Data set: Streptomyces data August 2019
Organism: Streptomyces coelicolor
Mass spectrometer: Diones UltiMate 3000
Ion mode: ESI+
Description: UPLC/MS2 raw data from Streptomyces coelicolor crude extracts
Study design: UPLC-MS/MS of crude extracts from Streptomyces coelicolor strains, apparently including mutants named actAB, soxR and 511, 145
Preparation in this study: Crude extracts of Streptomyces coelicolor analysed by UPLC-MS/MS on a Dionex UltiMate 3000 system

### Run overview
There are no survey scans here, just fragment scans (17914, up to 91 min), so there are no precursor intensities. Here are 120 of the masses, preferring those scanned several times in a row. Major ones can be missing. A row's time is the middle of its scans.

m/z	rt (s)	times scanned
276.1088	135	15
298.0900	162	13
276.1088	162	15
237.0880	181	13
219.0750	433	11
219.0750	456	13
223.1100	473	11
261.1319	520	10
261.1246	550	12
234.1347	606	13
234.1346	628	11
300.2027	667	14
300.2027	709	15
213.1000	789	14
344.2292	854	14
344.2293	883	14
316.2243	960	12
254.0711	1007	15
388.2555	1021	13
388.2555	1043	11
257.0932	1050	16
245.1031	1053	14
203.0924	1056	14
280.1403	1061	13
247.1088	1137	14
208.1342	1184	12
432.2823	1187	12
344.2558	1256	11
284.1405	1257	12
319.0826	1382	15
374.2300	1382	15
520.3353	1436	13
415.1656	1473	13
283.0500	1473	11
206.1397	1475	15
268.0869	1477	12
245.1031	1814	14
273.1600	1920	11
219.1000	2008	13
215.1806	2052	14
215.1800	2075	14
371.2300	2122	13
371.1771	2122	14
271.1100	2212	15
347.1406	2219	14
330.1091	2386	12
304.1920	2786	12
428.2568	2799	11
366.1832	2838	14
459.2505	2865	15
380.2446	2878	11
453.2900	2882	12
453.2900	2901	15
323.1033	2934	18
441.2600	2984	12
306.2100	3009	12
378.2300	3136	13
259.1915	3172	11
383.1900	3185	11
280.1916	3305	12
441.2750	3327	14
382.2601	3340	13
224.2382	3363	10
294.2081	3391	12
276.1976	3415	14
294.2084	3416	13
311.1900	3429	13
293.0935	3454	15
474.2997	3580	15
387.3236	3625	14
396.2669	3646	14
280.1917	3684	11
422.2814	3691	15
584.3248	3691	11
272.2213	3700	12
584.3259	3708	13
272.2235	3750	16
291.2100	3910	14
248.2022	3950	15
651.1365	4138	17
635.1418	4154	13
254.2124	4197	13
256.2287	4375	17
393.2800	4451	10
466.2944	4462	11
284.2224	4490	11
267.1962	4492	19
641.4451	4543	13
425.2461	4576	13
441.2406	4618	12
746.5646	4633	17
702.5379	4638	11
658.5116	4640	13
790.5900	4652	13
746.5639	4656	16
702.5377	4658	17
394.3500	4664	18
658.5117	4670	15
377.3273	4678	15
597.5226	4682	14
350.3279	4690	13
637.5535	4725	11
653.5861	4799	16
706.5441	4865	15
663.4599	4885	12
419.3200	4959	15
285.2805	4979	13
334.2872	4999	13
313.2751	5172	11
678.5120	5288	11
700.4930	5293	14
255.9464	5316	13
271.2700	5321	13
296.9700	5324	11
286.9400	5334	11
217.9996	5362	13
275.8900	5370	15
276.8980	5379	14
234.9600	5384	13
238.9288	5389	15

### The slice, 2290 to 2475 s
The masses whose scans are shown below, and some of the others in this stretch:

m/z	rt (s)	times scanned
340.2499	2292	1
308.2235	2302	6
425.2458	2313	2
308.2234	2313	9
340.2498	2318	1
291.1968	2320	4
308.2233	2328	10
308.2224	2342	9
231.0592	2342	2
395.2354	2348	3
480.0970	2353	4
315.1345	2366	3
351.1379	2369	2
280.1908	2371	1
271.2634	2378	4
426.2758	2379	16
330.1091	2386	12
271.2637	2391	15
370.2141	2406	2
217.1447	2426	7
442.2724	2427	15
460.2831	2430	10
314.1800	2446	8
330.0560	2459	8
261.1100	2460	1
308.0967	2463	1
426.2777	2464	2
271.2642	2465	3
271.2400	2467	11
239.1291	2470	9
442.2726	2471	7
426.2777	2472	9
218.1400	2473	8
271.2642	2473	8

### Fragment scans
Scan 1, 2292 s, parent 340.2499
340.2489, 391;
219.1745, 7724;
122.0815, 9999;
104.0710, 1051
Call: Ion C19H34NO4+, likely [M+H]+ of C19H33NO4; structure open. Class: Benzene and substituted derivatives.
Ranked candidates for C19H33NO4 [M+H]+:
  CC(C)(C)c1cc(CNC(CO)(CO)CO)cc(C(C)(C)C)c1O (in silico), p=15%
  CC(C)(C)c1cc(C[N+]([O-])(CCO)CCO)cc(C(C)(C)C)c1O (in silico), p=5%
  none of these, p=80%

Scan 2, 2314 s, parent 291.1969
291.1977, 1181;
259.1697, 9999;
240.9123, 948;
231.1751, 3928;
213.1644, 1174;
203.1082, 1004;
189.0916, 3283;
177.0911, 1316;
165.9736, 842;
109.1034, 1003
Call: Losses from the precursor: C2H4O2 to 231.1751. The ion is C18H27O3+.

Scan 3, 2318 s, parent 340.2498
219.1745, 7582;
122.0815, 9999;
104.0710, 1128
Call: Ion C19H34NO4+, likely [M+H]+ of C19H33NO4; structure open. Class: Benzene and substituted derivatives.
Ranked candidates for C19H33NO4 [M+H]+:
  CC(C)(C)c1cc(CNC(CO)(CO)CO)cc(C(C)(C)C)c1O (in silico), p=15%
  CC(C)(C)c1cc(C[N+]([O-])(CCO)CCO)cc(C(C)(C)C)c1O (in silico), p=5%
  none of these, p=80%

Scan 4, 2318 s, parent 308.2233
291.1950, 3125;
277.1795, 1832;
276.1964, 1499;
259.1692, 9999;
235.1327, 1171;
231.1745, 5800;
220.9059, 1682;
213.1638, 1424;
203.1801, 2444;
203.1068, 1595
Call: Losses from the precursor: CH4O to 276.1964. The ion is C18H30NO3+. This ion alone may not settle the call.

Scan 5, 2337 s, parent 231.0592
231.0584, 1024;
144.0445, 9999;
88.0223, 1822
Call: Fragment formulas: 144.0445 C9H6NO+, 88.0223 C3H6NS+. Tentatively 3-(4,5-dihydro-1,3-thiazole-2-carbonyl)-1H-indole, O=C(C1=NCCS1)c1c[nH]c2ccccc12 (C12H10N2OS, [M+H]+). Class: Indoles and derivatives.
Ranked candidates for C12H10N2OS [M+H]+:
  3-(4,5-dihydro-1,3-thiazole-2-carbonyl)-1H-indole, O=C(C1=NCCS1)c1c[nH]c2ccccc12, p=56%
  none of these, p=44%

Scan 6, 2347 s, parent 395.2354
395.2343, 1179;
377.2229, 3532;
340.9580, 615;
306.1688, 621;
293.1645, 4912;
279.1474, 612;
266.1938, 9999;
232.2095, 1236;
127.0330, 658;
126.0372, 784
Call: Best ion formula, uncertain: C24H31N2O3+. Possibly formed in the source. Much of the strong signal is not assigned to this ion.

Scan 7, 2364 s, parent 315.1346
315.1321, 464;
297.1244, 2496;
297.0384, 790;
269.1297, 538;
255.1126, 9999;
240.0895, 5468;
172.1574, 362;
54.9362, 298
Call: Losses from the precursor: H2O to 297.1244, C2H4O2 to 255.1126.

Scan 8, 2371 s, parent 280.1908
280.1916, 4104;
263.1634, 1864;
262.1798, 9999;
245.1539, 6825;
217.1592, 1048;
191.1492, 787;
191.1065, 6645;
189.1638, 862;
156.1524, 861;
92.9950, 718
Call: Losses from the precursor: NH3 to 263.1634, H2O to 262.1798, H2O + NH3 to 245.1539.

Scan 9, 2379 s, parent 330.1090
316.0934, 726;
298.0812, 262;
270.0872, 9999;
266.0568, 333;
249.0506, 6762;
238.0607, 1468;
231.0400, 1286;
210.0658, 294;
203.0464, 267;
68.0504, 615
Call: Losses from the precursor: C2H4O2 to 270.0872. By mass alone: 68.0504 C4H6N+. Ranked ion formulas (unconfirmed): C12H22NNaO6P+ 0.13.

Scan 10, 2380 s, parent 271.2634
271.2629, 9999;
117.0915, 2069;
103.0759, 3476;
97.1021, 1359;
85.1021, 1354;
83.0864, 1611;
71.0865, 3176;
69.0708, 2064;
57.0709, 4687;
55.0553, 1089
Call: By mass alone: 117.0915 C6H13O2+, 103.0759 C5H11O2+, 83.0864 C6H11+, 71.0865 C5H11+, 69.0708 C5H9+.

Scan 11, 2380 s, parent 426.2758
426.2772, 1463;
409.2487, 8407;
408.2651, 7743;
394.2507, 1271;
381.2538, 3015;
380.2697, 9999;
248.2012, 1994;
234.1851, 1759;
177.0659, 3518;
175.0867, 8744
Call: Losses from the precursor: NH3 to 409.2487, H2O to 408.2651, CH3NO to 381.2538, CH2O2 to 380.2697. Best ion formula, uncertain: C25H36N3O3+. A better scan would help confirm this.

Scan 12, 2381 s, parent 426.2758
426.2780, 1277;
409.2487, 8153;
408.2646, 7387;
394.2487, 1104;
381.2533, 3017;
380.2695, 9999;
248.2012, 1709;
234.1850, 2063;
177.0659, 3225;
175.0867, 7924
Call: Losses from the precursor: NH3 to 409.2487, H2O to 408.2646, CH2O2 to 380.2695. Best ion formula, uncertain: C25H36N3O3+. A better scan would help confirm this.

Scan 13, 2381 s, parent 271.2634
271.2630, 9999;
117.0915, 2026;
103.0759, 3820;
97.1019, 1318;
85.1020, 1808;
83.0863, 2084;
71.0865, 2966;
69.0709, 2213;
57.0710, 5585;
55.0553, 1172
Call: By mass alone: 117.0915 C6H13O2+, 103.0759 C5H11O2+, 85.1020 C6H13+, 83.0863 C6H11+, 71.0865 C5H11+.

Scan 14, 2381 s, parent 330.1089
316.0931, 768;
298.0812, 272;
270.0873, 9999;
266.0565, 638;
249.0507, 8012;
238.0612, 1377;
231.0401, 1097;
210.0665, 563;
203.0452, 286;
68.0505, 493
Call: Losses from the precursor: C2H4O2 to 270.0873. Ranked ion formulas (unconfirmed): C12H22NNaO6P+ 0.16.

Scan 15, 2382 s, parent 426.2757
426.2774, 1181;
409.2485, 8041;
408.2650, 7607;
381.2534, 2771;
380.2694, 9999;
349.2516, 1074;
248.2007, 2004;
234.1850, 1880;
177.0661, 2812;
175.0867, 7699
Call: Losses from the precursor: NH3 to 409.2485, H2O to 408.2650, CH3NO to 381.2534, CH2O2 to 380.2694. Best ion formula, uncertain: C25H36N3O3+. A better scan would help confirm this.

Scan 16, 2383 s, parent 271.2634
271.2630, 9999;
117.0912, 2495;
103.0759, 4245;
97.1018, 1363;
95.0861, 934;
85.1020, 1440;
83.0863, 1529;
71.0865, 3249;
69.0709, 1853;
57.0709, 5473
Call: By mass alone: 117.0912 C6H13O2+, 103.0759 C5H11O2+, 97.1018 C7H13+, 85.1020 C6H13+, 83.0863 C6H11+.

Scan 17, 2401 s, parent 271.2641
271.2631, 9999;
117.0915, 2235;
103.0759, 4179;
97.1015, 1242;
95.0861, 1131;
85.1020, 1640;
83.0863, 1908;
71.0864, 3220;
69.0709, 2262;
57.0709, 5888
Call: By mass alone: 117.0915 C6H13O2+, 103.0759 C5H11O2+, 85.1020 C6H13+, 83.0863 C6H11+, 71.0864 C5H11+.

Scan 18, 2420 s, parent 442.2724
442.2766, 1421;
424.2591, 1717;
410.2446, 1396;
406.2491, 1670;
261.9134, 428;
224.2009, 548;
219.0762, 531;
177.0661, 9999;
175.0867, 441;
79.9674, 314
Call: The ion is C25H36N3O4+. This ion alone may not settle the call.

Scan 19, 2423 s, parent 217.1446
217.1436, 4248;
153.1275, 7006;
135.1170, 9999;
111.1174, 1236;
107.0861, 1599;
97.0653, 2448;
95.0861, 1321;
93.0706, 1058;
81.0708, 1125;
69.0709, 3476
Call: Losses from the precursor: CH2O2 + H2O to 153.1275. Fragment formulas: 153.1275 C10H17O+, 135.1170 C10H15+, 69.0709 C5H9+. Likely Undecanedioic acid, O=C(O)CCCCCCCCCC(=O)O (C11H20O4, [M+H]+).
Ranked candidates for C11H20O4 [M+H]+:
  Undecanedioic acid, O=C(O)CCCCCCCCCC(=O)O, p=86%
  none of these, p=14%

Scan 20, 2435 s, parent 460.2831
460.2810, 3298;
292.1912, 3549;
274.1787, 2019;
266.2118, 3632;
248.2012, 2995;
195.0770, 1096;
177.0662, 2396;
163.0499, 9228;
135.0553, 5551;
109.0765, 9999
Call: The ion is C25H38N3O5+.

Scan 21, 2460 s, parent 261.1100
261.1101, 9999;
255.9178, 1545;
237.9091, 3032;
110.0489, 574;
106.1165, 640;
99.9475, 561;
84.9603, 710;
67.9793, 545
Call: Likely inorganic or metal-containing ion.

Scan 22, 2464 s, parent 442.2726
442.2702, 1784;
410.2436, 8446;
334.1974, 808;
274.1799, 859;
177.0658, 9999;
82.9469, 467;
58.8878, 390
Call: Best ion formula, uncertain: C25H36N3O4+. This ion alone may not settle the call.

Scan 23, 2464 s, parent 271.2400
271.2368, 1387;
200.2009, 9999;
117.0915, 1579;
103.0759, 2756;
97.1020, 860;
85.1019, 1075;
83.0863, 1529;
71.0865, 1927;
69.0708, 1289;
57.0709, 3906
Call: By mass alone: 117.0915 C6H13O2+, 103.0759 C5H11O2+, 83.0863 C6H11+, 71.0865 C5H11+, 69.0708 C5H9+.

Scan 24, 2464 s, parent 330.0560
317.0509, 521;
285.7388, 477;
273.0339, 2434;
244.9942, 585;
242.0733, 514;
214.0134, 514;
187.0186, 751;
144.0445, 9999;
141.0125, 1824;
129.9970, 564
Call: Peaks explained: 273.0339 C13H9N2O3S+, 144.0445 C9H6NO+, 141.0125 C5H5N2OS+, 129.9970 C4H4NO2S+. Likely Indolokine A3, O=C(O)CNC(=O)c1csc(C(=O)c2c[nH]c3ccccc23)n1 (C15H11N3O4S, [M+H]+). Class: Carboxylic acids and derivatives.
Ranked candidates for C15H11N3O4S [M+H]+:
  Indolokine A3, O=C(O)CNC(=O)c1csc(C(=O)c2c[nH]c3ccccc23)n1, p=76%
  none of these, p=24%

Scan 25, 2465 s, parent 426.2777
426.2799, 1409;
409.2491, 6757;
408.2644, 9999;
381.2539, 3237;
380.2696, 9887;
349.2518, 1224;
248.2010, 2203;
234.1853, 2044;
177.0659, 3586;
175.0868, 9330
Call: Best ion formula, uncertain: C25H36N3O3+. A better scan would help confirm this.

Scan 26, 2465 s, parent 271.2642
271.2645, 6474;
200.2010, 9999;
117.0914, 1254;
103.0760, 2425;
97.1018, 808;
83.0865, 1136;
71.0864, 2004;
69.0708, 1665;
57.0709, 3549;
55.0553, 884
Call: Fragment formulas: 117.0914 C6H13O2+, 103.0760 C5H11O2+, 83.0865 C6H11+, 71.0864 C5H11+, 69.0708 C5H9+, 57.0709 C4H9+. Ion C17H35O2+, likely [M+H]+ of C17H34O2; structure open.

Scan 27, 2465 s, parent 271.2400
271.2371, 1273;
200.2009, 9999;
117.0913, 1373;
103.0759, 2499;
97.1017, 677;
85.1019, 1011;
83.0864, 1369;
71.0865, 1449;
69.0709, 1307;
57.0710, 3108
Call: By mass alone: 117.0913 C6H13O2+, 103.0759 C5H11O2+, 85.1019 C6H13+, 83.0864 C6H11+, 71.0865 C5H11+.

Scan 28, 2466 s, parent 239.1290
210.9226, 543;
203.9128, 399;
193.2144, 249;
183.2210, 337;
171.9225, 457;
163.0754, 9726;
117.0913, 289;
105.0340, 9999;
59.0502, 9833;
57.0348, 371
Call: Ion C13H19O4+, likely [M+H]+ of C13H18O4; structure open. Class: Benzene and substituted derivatives. A better scan would help confirm this.

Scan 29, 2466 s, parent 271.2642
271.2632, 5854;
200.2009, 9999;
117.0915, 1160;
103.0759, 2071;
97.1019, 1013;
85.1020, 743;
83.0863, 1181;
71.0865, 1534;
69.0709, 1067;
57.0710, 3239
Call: Peaks explained: 103.0759 C5H11O2+, 57.0710 C4H9+. Ion C17H35O2+, likely [M+H]+ of C17H34O2; structure open.

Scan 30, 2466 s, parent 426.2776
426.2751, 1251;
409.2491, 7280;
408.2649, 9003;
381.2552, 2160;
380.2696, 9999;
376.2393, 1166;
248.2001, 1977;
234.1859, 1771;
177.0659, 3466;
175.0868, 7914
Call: Losses from the precursor: CH3NO to 381.2552. Best ion formula, uncertain: C25H36N3O3+. A better scan would help confirm this.

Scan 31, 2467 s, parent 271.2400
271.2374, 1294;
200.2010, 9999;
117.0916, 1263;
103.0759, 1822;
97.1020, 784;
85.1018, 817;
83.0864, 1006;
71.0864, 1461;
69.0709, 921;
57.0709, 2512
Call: By mass alone: 117.0916 C6H13O2+, 103.0759 C5H11O2+, 85.1018 C6H13+, 83.0864 C6H11+, 71.0864 C5H11+.

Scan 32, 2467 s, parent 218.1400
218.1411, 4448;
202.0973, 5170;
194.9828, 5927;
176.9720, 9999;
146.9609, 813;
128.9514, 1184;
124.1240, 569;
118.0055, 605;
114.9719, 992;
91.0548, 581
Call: Not annotated.

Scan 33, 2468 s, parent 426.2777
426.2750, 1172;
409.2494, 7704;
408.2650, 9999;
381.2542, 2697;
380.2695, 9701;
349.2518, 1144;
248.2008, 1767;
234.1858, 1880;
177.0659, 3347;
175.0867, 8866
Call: Best ion formula, uncertain: C25H36N3O3+. A better scan would help confirm this.

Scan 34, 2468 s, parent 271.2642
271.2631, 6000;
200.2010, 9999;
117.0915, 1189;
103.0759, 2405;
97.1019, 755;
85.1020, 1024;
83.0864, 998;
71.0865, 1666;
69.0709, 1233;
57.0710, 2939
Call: Ion C17H35O2+, likely [M+H]+ of C17H34O2; structure open.

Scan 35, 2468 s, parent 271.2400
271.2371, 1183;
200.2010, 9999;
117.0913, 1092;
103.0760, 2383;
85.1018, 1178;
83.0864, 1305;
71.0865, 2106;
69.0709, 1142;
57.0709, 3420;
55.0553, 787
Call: By mass alone: 117.0913 C6H13O2+, 103.0760 C5H11O2+, 85.1018 C6H13+, 83.0864 C6H11+, 71.0865 C5H11+.

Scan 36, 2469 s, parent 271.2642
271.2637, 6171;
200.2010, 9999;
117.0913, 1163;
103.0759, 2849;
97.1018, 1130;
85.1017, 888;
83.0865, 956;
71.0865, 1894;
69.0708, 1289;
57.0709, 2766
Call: Ion C17H35O2+, likely [M+H]+ of C17H34O2; structure open.

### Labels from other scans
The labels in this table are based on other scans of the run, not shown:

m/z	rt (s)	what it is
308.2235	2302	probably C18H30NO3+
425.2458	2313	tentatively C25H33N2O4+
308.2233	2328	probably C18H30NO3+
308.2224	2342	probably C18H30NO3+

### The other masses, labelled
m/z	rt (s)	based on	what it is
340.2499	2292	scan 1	probably C19H33NO4 [M+H]+
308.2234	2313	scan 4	probably C18H30NO3+
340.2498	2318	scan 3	probably C19H33NO4 [M+H]+
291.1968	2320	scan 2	probably C18H27O3+
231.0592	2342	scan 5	tentatively 3-(4,5-dihydro-1,3-thiazole-2-carbonyl)-1H-indole, C12H10N2OS [M+H]+
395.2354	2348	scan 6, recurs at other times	tentatively C24H31N2O3+ (the spectrum may be mixed) (perhaps background, or a peak's tail)
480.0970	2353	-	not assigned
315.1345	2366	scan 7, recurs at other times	not assigned (perhaps background, or a peak's tail)
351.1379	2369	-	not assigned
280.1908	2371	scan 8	not assigned
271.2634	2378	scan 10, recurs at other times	not assigned (perhaps background, or a peak's tail)
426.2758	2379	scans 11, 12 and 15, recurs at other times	tentatively C25H36N3O3+ (perhaps background, or a peak's tail)
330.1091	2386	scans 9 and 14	not assigned
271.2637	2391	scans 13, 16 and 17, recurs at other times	not assigned (perhaps background, or a peak's tail)
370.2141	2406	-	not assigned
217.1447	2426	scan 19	likely Undecanedioic acid, C11H20O4 [M+H]+
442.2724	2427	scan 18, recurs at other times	probably C25H36N3O4+ (perhaps background, or a peak's tail)
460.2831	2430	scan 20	C25H38N3O5+
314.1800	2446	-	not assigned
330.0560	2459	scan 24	likely Indolokine A3, C15H11N3O4S [M+H]+
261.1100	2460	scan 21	probably an inorganic or metal-containing ion
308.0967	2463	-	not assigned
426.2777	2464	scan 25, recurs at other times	tentatively C25H36N3O3+ (perhaps background, or a peak's tail)
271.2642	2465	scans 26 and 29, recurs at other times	probably C17H34O2 [M+H]+ (perhaps background, or a peak's tail)
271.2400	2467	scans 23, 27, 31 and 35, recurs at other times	not assigned (perhaps background, or a peak's tail)
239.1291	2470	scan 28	probably C13H18O4 [M+H]+
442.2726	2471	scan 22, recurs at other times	tentatively C25H36N3O4+ (perhaps background, or a peak's tail)
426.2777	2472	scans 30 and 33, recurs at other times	tentatively C25H36N3O3+ (perhaps background, or a peak's tail)
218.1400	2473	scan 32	not assigned
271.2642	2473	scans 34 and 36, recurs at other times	probably C17H34O2 [M+H]+ (perhaps background, or a peak's tail)